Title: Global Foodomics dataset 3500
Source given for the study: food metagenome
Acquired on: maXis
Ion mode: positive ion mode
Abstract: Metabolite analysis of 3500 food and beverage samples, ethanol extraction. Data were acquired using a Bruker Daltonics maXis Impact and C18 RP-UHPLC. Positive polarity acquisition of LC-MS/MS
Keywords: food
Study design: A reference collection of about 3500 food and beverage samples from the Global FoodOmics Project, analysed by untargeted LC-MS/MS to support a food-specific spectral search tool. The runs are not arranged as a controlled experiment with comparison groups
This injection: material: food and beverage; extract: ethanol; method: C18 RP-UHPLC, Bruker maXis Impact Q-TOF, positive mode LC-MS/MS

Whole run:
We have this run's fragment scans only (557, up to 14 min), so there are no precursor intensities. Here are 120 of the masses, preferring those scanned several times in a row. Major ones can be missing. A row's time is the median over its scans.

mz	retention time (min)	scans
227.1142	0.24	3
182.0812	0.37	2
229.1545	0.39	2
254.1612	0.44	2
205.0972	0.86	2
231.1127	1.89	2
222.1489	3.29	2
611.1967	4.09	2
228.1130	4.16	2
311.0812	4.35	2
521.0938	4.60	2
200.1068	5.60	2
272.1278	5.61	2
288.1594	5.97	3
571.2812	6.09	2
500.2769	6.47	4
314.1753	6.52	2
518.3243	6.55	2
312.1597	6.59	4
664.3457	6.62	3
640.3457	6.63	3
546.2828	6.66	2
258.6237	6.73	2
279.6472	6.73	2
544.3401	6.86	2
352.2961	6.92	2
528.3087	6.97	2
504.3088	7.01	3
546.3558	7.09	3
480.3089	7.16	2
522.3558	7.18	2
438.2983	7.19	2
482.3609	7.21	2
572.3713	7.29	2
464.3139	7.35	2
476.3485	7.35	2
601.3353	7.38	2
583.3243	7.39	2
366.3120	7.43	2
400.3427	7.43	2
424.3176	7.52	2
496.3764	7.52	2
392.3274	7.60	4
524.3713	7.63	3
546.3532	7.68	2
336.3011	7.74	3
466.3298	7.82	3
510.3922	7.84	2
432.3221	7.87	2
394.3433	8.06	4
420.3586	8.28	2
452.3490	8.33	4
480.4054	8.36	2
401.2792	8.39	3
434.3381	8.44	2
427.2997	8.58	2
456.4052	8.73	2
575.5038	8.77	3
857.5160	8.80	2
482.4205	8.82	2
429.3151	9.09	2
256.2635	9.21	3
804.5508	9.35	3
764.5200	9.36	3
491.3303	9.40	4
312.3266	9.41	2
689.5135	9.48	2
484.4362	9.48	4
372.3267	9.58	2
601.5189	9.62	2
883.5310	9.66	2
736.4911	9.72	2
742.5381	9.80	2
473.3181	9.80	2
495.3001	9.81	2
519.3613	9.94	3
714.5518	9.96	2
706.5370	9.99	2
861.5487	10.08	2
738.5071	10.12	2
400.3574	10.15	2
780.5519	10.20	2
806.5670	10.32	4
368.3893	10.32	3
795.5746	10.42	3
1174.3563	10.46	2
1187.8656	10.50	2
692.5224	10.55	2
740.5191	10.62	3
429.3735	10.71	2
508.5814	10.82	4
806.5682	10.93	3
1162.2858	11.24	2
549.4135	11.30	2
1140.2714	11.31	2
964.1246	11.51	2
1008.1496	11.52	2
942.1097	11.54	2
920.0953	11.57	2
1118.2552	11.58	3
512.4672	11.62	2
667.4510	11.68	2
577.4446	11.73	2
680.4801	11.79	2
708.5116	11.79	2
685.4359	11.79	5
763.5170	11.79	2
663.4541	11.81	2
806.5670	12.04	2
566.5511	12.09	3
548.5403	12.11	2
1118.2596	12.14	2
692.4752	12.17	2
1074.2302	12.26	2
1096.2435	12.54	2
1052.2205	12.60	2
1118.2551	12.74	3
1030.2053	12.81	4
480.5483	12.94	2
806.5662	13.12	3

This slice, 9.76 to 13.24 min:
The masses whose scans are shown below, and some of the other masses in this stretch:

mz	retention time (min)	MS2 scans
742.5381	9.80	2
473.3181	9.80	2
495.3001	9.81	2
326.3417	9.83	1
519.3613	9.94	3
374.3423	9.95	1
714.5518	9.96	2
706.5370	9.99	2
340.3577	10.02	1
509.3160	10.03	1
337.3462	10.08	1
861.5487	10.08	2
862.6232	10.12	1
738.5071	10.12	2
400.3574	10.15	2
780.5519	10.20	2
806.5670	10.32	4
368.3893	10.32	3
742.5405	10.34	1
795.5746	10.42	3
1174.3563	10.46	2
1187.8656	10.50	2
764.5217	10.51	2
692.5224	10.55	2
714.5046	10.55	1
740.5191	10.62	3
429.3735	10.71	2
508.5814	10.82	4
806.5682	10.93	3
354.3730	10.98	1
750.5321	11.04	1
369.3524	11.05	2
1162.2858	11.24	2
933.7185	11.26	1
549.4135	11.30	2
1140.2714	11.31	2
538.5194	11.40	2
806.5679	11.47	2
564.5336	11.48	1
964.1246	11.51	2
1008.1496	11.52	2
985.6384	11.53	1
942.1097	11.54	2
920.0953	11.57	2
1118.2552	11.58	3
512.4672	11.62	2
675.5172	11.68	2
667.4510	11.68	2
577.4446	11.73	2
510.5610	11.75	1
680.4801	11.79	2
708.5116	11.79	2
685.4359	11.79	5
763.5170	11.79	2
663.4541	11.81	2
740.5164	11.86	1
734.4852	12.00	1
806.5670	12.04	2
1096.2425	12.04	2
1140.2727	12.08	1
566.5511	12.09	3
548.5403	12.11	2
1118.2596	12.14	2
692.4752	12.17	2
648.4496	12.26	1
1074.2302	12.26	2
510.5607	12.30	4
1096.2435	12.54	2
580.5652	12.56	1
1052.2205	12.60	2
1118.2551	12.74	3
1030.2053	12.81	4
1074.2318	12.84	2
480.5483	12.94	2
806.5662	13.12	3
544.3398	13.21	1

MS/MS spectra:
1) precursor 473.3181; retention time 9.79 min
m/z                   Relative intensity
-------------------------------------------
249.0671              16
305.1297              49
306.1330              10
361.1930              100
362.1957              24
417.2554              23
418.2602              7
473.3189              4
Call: Likely formula C29H45O3P ([M+H]+, ion C29H46O3P+). Likely class: Benzene and substituted derivatives.
Structure candidates for C29H45O3P [M+H]+, most likely first:
CC(C)(C)c1ccc(OP(C)(=O)Oc2ccc(C(C)(C)C)cc2C(C)(C)C)c(C(C)(C)C)c1 (25%)
bis(2,4-ditert-butylphenyl) methyl phosphite, COP(Oc1ccc(C(C)(C)C)cc1C(C)(C)C)Oc1ccc(C(C)(C)C)cc1C(C)(C)C (14%)
Cc1cc(C(C)(C)C)c(OP(O)Oc2ccc(C(C)(C)C)cc2C(C)(C)C)c(C(C)(C)C)c1 (11%)
other (50%)
Fragment ions:
473.3189 precursor
417.2554 C25H38O3P+ loss of C4H8
361.1930 C21H30O3P+
305.1297 C17H22O3P+
249.0671 C13H14O3P+

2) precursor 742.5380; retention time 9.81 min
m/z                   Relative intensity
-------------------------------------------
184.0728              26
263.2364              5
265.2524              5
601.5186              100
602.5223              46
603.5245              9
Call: Composition C41H77NO8P+; not identified further. Likely class: Glycerophospholipids.
Fragment ions:
601.5186 C39H69O4+
265.2524 C18H33O+
263.2364 C18H31O+
184.0728 C5H15NO4P+

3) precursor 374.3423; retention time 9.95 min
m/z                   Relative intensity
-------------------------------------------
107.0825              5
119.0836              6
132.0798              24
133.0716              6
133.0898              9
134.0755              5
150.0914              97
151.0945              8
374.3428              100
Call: Tentative composition C25H44NO+.
Fragment ions:
374.3428 precursor
150.0914 C9H12NO+
132.0798 C9H10N+

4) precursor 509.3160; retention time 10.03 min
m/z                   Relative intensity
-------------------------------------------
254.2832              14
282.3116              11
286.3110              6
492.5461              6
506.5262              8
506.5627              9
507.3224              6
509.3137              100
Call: Composition C30H47NaO3P+; not identified further. This ion alone may not settle the call.

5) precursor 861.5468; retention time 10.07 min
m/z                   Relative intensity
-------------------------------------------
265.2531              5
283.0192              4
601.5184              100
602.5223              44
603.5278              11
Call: Likely formula C45H81O13P ([M+H]+, ion C45H82O13P+).
Fragment ions:
601.5184 C39H69O4+
265.2531 C18H33O+

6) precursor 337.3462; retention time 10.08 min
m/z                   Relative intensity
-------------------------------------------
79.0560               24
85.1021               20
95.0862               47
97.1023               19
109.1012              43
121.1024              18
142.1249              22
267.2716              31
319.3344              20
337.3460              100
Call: Tentative composition C23H45O+.

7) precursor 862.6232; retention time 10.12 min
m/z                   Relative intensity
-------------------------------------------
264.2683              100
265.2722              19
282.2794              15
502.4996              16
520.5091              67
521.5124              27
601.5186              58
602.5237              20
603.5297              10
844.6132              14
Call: C46H87NO13, [M+H]+: Hex2Cer 18:1;O2/16:0 or an isomer (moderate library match). Belongs to dihexosylceramide.
Fragment ions:
844.6132 C46H86NO12+ loss of H2O
520.5091 C34H66NO2+
502.4996 C34H64NO+
282.2794 C18H36NO+
264.2683 C18H34N+

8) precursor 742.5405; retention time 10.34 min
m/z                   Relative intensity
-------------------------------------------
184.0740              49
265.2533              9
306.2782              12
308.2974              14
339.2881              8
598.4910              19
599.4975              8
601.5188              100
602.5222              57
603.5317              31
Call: Composition C41H77NO8P+; not identified further. Likely class: Glycerophospholipids.
Fragment ions:
603.5317 C39H71O4+
601.5188 C39H69O4+
339.2881 C21H39O3+
306.2782 C20H36NO+
265.2533 C18H33O+
184.0740 C5H15NO4P+

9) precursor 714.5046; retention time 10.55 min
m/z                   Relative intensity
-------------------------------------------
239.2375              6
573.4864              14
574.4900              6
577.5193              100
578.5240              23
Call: A weak lead: PE 32:0, C37H74NO8P, [M+Na]+. This ion alone may not settle the call.
Fragment ions:
573.4864 C35H66NaO4+
239.2375 C16H31O+

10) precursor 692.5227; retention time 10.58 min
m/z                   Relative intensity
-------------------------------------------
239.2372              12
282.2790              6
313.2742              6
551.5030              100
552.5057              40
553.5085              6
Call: Comes out with scan 9, and the two masses fit one molecule, C37H74NO8P, as [M+Na]+ there and [M+H]+ here. Level 3: PE 32:0 | C37H74NO8P | [M+H]+. Only the total of carbons and double bonds is known.
Fragment ions:
551.5030 C35H67O4+
313.2742 C19H37O3+
282.2790 C18H36NO+
239.2372 C16H31O+

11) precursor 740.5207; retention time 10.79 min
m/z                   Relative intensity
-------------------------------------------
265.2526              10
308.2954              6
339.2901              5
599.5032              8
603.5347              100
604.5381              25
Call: Tentative composition C41H75NO8P+. A better scan would help confirm this.
Fragment ions:
603.5347 C39H71O4+
599.5032 C39H67O4+
339.2901 C21H39O3+
308.2954 C20H38NO+
265.2526 C18H33O+

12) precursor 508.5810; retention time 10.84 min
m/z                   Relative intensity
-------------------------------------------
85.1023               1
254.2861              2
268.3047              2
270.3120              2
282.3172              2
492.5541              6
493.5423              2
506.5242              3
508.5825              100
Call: Composition C35H74N+; not identified further. A better scan would help confirm this.

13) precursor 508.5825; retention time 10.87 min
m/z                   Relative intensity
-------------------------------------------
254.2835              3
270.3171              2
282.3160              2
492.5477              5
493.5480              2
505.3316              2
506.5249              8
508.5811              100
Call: Composition C35H74N+; not identified further. A better scan would help confirm this.

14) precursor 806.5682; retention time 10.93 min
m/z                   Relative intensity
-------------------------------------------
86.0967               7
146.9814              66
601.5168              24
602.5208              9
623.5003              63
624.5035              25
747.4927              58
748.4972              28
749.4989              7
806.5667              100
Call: Tentative composition C44H82NNaO8P+. Likely class: Glycerophospholipids.
Fragment ions:
806.5667 precursor
747.4927 C41H73NaO8P+ loss of C3H9N
146.9814 C2H5NaO4P+
86.0967 C5H12N+

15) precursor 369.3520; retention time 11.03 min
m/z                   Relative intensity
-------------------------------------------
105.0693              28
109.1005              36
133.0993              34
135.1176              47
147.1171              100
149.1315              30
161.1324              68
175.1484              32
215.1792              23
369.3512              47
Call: [M+H-H2O]+ of C27H46O; best candidate, uncertain: Cholesterol, CC(C)CCCC(C)C1CCC2C3CC=C4CC(O)CCC4(C)C3CCC12C. Likely class: Steroids and steroid derivatives.
Structure candidates for C27H46O [M+H-H2O]+, most likely first:
Cholesterol, CC(C)CCCC(C)C1CCC2C3CC=C4CC(O)CCC4(C)C3CCC12C (59%)
other (41%)
Fragment ions:
369.3512 precursor
215.1792 C16H23+
175.1484 C13H19+
161.1324 C12H17+
149.1315 C11H17+
147.1171 C11H15+
135.1176 C10H15+
109.1005 C8H13+
105.0693 C8H9+

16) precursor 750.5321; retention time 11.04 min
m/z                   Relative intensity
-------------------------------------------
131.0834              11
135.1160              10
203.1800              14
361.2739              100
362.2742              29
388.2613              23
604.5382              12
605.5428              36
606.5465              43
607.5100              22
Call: Fragments with one fitting formula: 135.1160 C10H15+.

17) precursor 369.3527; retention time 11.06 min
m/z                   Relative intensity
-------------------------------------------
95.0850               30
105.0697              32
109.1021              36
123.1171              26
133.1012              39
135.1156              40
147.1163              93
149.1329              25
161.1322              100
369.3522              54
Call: Likely formula C27H48O2 ([M+H-2H2O]+, ion C27H45+). Likely class: Steroids and steroid derivatives.
Structure candidates for C27H48O2 [M+H-2H2O]+, most likely first:
5-beta-cholestan-3-beta,6-beta-diol, CC(C)CCCC(C)C1CCC2C3CC(O)C4CC(O)CCC4(C)C3CCC12C (13%)
CC(C)CCCC(C)C1CCC2C3CCC4CC(O)CC(O)C4(C)C3CCC12C (6%)
5beta-cholestane-3alpha,7alpha-diol, CC(C)CCCC(C)C1CCC2C3C(O)CC4CC(O)CCC4(C)C3CCC12C (5%)
5alpha-Hydroxycholesterol, CC(C)CCCC(C)C1CCC2C3CCC4(O)CC(O)CCC4(C)C3CCC12C (5%)
other (71%)
Fragment ions:
369.3522 precursor
161.1322 C12H17+
149.1329 C11H17+
147.1163 C11H15+
133.1012 C10H13+
123.1171 C9H15+
105.0697 C8H9+
95.0850 C7H11+

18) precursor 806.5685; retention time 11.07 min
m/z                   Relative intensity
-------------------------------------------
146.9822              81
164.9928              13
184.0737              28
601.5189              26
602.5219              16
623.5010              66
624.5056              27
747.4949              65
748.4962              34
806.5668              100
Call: Tentative composition C44H82NNaO8P+. Likely class: Glycerophospholipids.
Fragment ions:
806.5668 precursor
747.4949 C41H73NaO8P+ loss of C3H9N
601.5189 C39H69O4+
164.9928 C2H7NaO5P+
146.9822 C2H5NaO4P+

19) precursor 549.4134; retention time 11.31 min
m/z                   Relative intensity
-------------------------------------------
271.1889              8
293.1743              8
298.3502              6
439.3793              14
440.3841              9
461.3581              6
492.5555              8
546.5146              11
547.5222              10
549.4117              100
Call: Tentative composition C31H58NaO6+.
Fragment ions:
549.4117 precursor
461.3581 C27H50NaO4+ loss of C4H8O2
439.3793 C27H51O4+
293.1743 C17H25O4+

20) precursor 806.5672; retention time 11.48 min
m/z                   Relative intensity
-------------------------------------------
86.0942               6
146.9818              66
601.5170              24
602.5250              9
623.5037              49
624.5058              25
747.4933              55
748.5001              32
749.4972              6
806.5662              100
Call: Tentative composition C44H82NNaO8P+. Likely class: Glycerophospholipids.
Fragment ions:
806.5662 precursor
748.5001 C41H74NaO8P+•
747.4933 C41H73NaO8P+ loss of C3H9N
624.5058 C35H72NNaO4P+
623.5037 C41H67O4+
146.9818 C2H5NaO4P+

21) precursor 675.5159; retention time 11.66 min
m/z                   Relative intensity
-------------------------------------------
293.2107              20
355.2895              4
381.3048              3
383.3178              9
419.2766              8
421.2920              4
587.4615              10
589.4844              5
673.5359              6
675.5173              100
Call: Tentative composition C39H72NaO7+.
Fragment ions:
675.5173 precursor
589.4844 C37H65O5+
587.4615 C35H64NaO5+ loss of C4H8O2
421.2920 C23H42NaO5+
419.2766 C23H40NaO5+
293.2107 C18H29O3+

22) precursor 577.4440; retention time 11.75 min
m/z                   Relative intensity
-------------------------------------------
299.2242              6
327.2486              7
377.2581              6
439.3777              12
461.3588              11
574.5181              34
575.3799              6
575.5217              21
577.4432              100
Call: Tentative composition C33H62NaO6+.

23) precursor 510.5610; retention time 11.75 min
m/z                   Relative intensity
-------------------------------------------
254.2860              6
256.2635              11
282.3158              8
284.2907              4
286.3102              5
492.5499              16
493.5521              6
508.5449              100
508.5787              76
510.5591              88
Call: Likely formula C34H71NO ([M+H]+, ion C34H72NO+).

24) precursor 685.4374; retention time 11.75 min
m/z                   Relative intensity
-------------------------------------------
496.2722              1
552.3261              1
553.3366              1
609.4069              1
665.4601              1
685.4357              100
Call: Tentative composition C42H63NaO4P+. This ion alone may not settle the call.

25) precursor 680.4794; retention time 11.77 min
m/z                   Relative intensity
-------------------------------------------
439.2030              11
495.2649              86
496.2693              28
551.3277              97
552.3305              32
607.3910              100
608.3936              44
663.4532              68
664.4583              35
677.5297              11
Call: [M+NH4]+ of C42H63O4P, probably Tris(2,4-di-tert-butylphenyl)phosphate, CC(C)(C)c1ccc(OP(=O)(Oc2ccc(C(C)(C)C)cc2C(C)(C)C)Oc2ccc(C(C)(C)C)cc2C(C)(C)C)c(C(C)(C)C)c1. Likely class: Organic phosphoric acids and derivatives.
Structure candidates for C42H63O4P [M+NH4]+, most likely first:
Tris(2,4-di-tert-butylphenyl)phosphate, CC(C)(C)c1ccc(OP(=O)(Oc2ccc(C(C)(C)C)cc2C(C)(C)C)Oc2ccc(C(C)(C)C)cc2C(C)(C)C)c(C(C)(C)C)c1 (80%)
other (20%)
Fragment ions:
664.4583 C42H65O4P+•
663.4532 C42H64O4P+ loss of NH3
607.3910 C38H56O4P+ loss of C4H11N
551.3277 C34H48O4P+
495.2649 C30H40O4P+
439.2030 C26H32O4P+

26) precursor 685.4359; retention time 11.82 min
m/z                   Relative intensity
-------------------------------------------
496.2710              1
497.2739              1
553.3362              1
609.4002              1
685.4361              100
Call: Comes out with scan 25, and together they fit one molecule, C42H63O4P, as [M+NH4]+ there and [M+Na]+ here. The ion is then C42H63NaO4P+.

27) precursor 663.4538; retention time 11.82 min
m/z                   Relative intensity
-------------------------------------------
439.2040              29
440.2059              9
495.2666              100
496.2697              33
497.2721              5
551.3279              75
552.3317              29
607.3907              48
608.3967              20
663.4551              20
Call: Comes out with scan 25, and the two masses fit one molecule, C42H63O4P, as [M+NH4]+ there and [M+H]+ here. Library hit: Tris(2,4-di-tert-butylphenyl)phosphate; C42H63O4P; [M+H]+; CC(C)(C)c1ccc(OP(=O)(Oc2ccc(C(C)(C)C)cc2C(C)(C)C)Oc2ccc(C(C)(C)C)cc2C(C)(C)C)c(C(C)(C)C)c1. Class: Organic phosphoric acids and derivatives.
Fragment ions:
663.4551 precursor
607.3907 C38H56O4P+ loss of C4H8
551.3279 C34H48O4P+
495.2666 C30H40O4P+
439.2040 C26H32O4P+

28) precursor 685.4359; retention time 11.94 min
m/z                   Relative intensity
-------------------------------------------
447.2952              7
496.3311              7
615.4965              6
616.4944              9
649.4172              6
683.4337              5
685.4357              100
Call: Elutes with scan 25, and together they fit one molecule, C42H63O4P, as [M+NH4]+ there and [M+Na]+ here. The ion is then C42H63NaO4P+.

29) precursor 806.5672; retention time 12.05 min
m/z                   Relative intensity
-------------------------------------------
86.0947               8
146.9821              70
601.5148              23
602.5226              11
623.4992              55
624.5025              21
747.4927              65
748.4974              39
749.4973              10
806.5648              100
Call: Tentative composition C44H82NNaO8P+. Likely class: Glycerophospholipids.
Fragment ions:
806.5648 precursor
748.4974 C41H74NaO8P+•
747.4927 C41H73NaO8P+ loss of C3H9N
601.5148 C37H70NaO4+
146.9821 C2H5NaO4P+

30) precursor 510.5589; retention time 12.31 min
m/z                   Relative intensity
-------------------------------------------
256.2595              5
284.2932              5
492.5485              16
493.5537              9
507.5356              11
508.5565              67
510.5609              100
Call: Likely inorganic or metal-containing ion.

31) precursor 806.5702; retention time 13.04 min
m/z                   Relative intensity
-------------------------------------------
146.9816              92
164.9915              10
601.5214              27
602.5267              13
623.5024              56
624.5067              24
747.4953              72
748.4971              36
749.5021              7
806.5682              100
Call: Tentative composition C44H82NNaO8P+. Likely class: Glycerophospholipids.
Fragment ions:
806.5682 precursor
748.4971 C41H74NaO8P+•
747.4953 C41H73NaO8P+ loss of C3H9N
164.9915 C2H7NaO5P+
146.9816 C2H5NaO4P+

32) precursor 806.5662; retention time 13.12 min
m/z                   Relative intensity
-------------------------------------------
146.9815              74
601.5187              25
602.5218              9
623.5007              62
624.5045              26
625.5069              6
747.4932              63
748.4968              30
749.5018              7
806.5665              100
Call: Tentative composition C44H82NNaO8P+. Likely class: Glycerophospholipids.
Fragment ions:
806.5665 precursor
747.4932 C41H73NaO8P+ loss of C3H9N
146.9815 C2H5NaO4P+

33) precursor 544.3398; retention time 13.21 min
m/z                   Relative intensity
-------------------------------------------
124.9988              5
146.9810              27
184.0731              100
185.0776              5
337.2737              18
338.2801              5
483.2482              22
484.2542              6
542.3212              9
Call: Probably LPC 20:4, C28H50NO7P, as [M+H]+.
Fragment ions:
337.2737 C21H37O3+
184.0731 C5H15NO4P+
124.9988 C2H6O4P+

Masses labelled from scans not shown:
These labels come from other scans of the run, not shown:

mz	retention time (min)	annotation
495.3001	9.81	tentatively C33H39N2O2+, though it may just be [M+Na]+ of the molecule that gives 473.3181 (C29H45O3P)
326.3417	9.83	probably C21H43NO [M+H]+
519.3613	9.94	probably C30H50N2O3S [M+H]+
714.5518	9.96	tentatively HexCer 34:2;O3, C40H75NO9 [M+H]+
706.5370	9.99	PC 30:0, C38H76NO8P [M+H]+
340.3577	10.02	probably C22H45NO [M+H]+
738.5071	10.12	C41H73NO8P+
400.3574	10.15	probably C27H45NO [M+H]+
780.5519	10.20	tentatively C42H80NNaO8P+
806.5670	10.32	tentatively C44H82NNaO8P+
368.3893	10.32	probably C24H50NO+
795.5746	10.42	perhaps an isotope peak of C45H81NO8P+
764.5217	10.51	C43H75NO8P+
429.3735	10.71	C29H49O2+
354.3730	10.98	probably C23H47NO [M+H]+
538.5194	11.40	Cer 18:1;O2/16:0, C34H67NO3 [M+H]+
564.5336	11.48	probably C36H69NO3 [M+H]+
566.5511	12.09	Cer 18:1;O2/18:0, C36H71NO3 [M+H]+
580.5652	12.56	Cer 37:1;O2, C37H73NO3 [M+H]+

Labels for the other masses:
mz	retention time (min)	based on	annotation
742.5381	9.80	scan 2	C41H77NO8P+
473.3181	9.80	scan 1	probably C29H45O3P [M+H]+
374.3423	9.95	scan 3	tentatively C25H44NO+
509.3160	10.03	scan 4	probably C30H47NaO3P+
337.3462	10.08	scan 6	tentatively C23H45O+
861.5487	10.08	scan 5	probably C45H81O13P [M+H]+
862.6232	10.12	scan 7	tentatively Hex2Cer 18:1;O2/16:0 or an isomer, C46H87NO13 [M+H]+
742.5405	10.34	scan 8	C41H77NO8P+
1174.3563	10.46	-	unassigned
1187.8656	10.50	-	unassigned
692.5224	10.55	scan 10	PE 32:0, C37H74NO8P [M+H]+
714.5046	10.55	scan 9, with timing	probably [M+Na]+ of the molecule that gives 692.5224 (PE 32:0)
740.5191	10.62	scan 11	tentatively C41H75NO8P+
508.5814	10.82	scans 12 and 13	probably C35H74N+
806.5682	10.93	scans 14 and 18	tentatively C44H82NNaO8P+
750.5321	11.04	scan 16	unassigned
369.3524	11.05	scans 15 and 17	tentatively Cholesterol, C27H46O [M+H-H2O]+
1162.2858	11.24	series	probably an ethoxylated polymer, one of a series 44.026 Da apart in neutral mass
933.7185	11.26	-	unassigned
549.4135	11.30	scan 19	tentatively C31H58NaO6+
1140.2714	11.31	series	probably an ethoxylated polymer, one of a series 44.026 Da apart in neutral mass
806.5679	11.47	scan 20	tentatively C44H82NNaO8P+
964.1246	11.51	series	probably an ethoxylated polymer, one of a series 44.026 Da apart in neutral mass
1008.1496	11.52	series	probably an ethoxylated polymer, one of a series 44.026 Da apart in neutral mass
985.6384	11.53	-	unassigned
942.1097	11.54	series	probably an ethoxylated polymer, one of a series 44.026 Da apart in neutral mass
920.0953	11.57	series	probably an ethoxylated polymer, one of a series 44.026 Da apart in neutral mass
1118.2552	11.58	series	probably an ethoxylated polymer, one of a series 44.026 Da apart in neutral mass
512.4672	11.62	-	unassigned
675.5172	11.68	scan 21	tentatively C39H72NaO7+
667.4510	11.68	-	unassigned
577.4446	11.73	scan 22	tentatively C33H62NaO6+
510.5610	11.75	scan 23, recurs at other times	probably C34H71NO [M+H]+ (perhaps background, or a peak's tail)
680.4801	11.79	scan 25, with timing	probably [M+NH4]+ of the molecule that gives 663.4541 (putatively Tris(2,4-di-tert-butylphenyl)phosphate), usually a lab contaminant
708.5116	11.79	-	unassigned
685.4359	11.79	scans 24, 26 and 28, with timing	probably [M+Na]+ of the molecule that gives 663.4541 (putatively Tris(2,4-di-tert-butylphenyl)phosphate), usually a lab contaminant
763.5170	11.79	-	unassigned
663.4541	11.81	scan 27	putatively Tris(2,4-di-tert-butylphenyl)phosphate, C42H63O4P [M+H]+, usually a lab contaminant
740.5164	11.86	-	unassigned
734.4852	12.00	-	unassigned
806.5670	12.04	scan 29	tentatively C44H82NNaO8P+
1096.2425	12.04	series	probably an ethoxylated polymer, one of a series 44.026 Da apart in neutral mass
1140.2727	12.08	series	probably an ethoxylated polymer, one of a series 44.026 Da apart in neutral mass
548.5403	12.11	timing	probably [M+H-H2O]+ of the molecule that gives 566.5511 (Cer 18:1;O2/18:0)
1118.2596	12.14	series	probably an ethoxylated polymer, one of a series 44.026 Da apart in neutral mass
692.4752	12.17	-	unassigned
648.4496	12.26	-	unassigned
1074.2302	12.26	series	probably an ethoxylated polymer, one of a series 44.026 Da apart in neutral mass
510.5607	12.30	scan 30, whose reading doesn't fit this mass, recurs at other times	unassigned (perhaps background, or a peak's tail)
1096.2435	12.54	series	probably an ethoxylated polymer, one of a series 44.026 Da apart in neutral mass
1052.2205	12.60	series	probably an ethoxylated polymer, one of a series 44.026 Da apart in neutral mass
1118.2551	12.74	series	probably an ethoxylated polymer, one of a series 44.026 Da apart in neutral mass
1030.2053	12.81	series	probably an ethoxylated polymer, one of a series 44.026 Da apart in neutral mass
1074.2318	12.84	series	probably an ethoxylated polymer, one of a series 44.026 Da apart in neutral mass
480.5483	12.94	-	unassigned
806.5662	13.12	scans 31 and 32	tentatively C44H82NNaO8P+
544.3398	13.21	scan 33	likely LPC 20:4, C28H50NO7P [M+H]+

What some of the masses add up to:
- At 10.55 min, 2 masses probably come from one molecule, PE 32:0 (C37H74NO8P): 692.5224 [M+H]+ and 714.5046 [M+Na]+.
- At 11.81 min, 3 masses probably come from one molecule, putatively Tris(2,4-di-tert-butylphenyl)phosphate (C42H63O4P), usually a lab contaminant: 663.4541 [M+H]+, 685.4359 [M+Na]+ and 680.4801 [M+NH4]+.
- At 12.09 min, 2 masses probably come from one molecule, Cer 18:1;O2/18:0 (C36H71NO3): 566.5511 [M+H]+ and 548.5403 [M+H-H2O]+.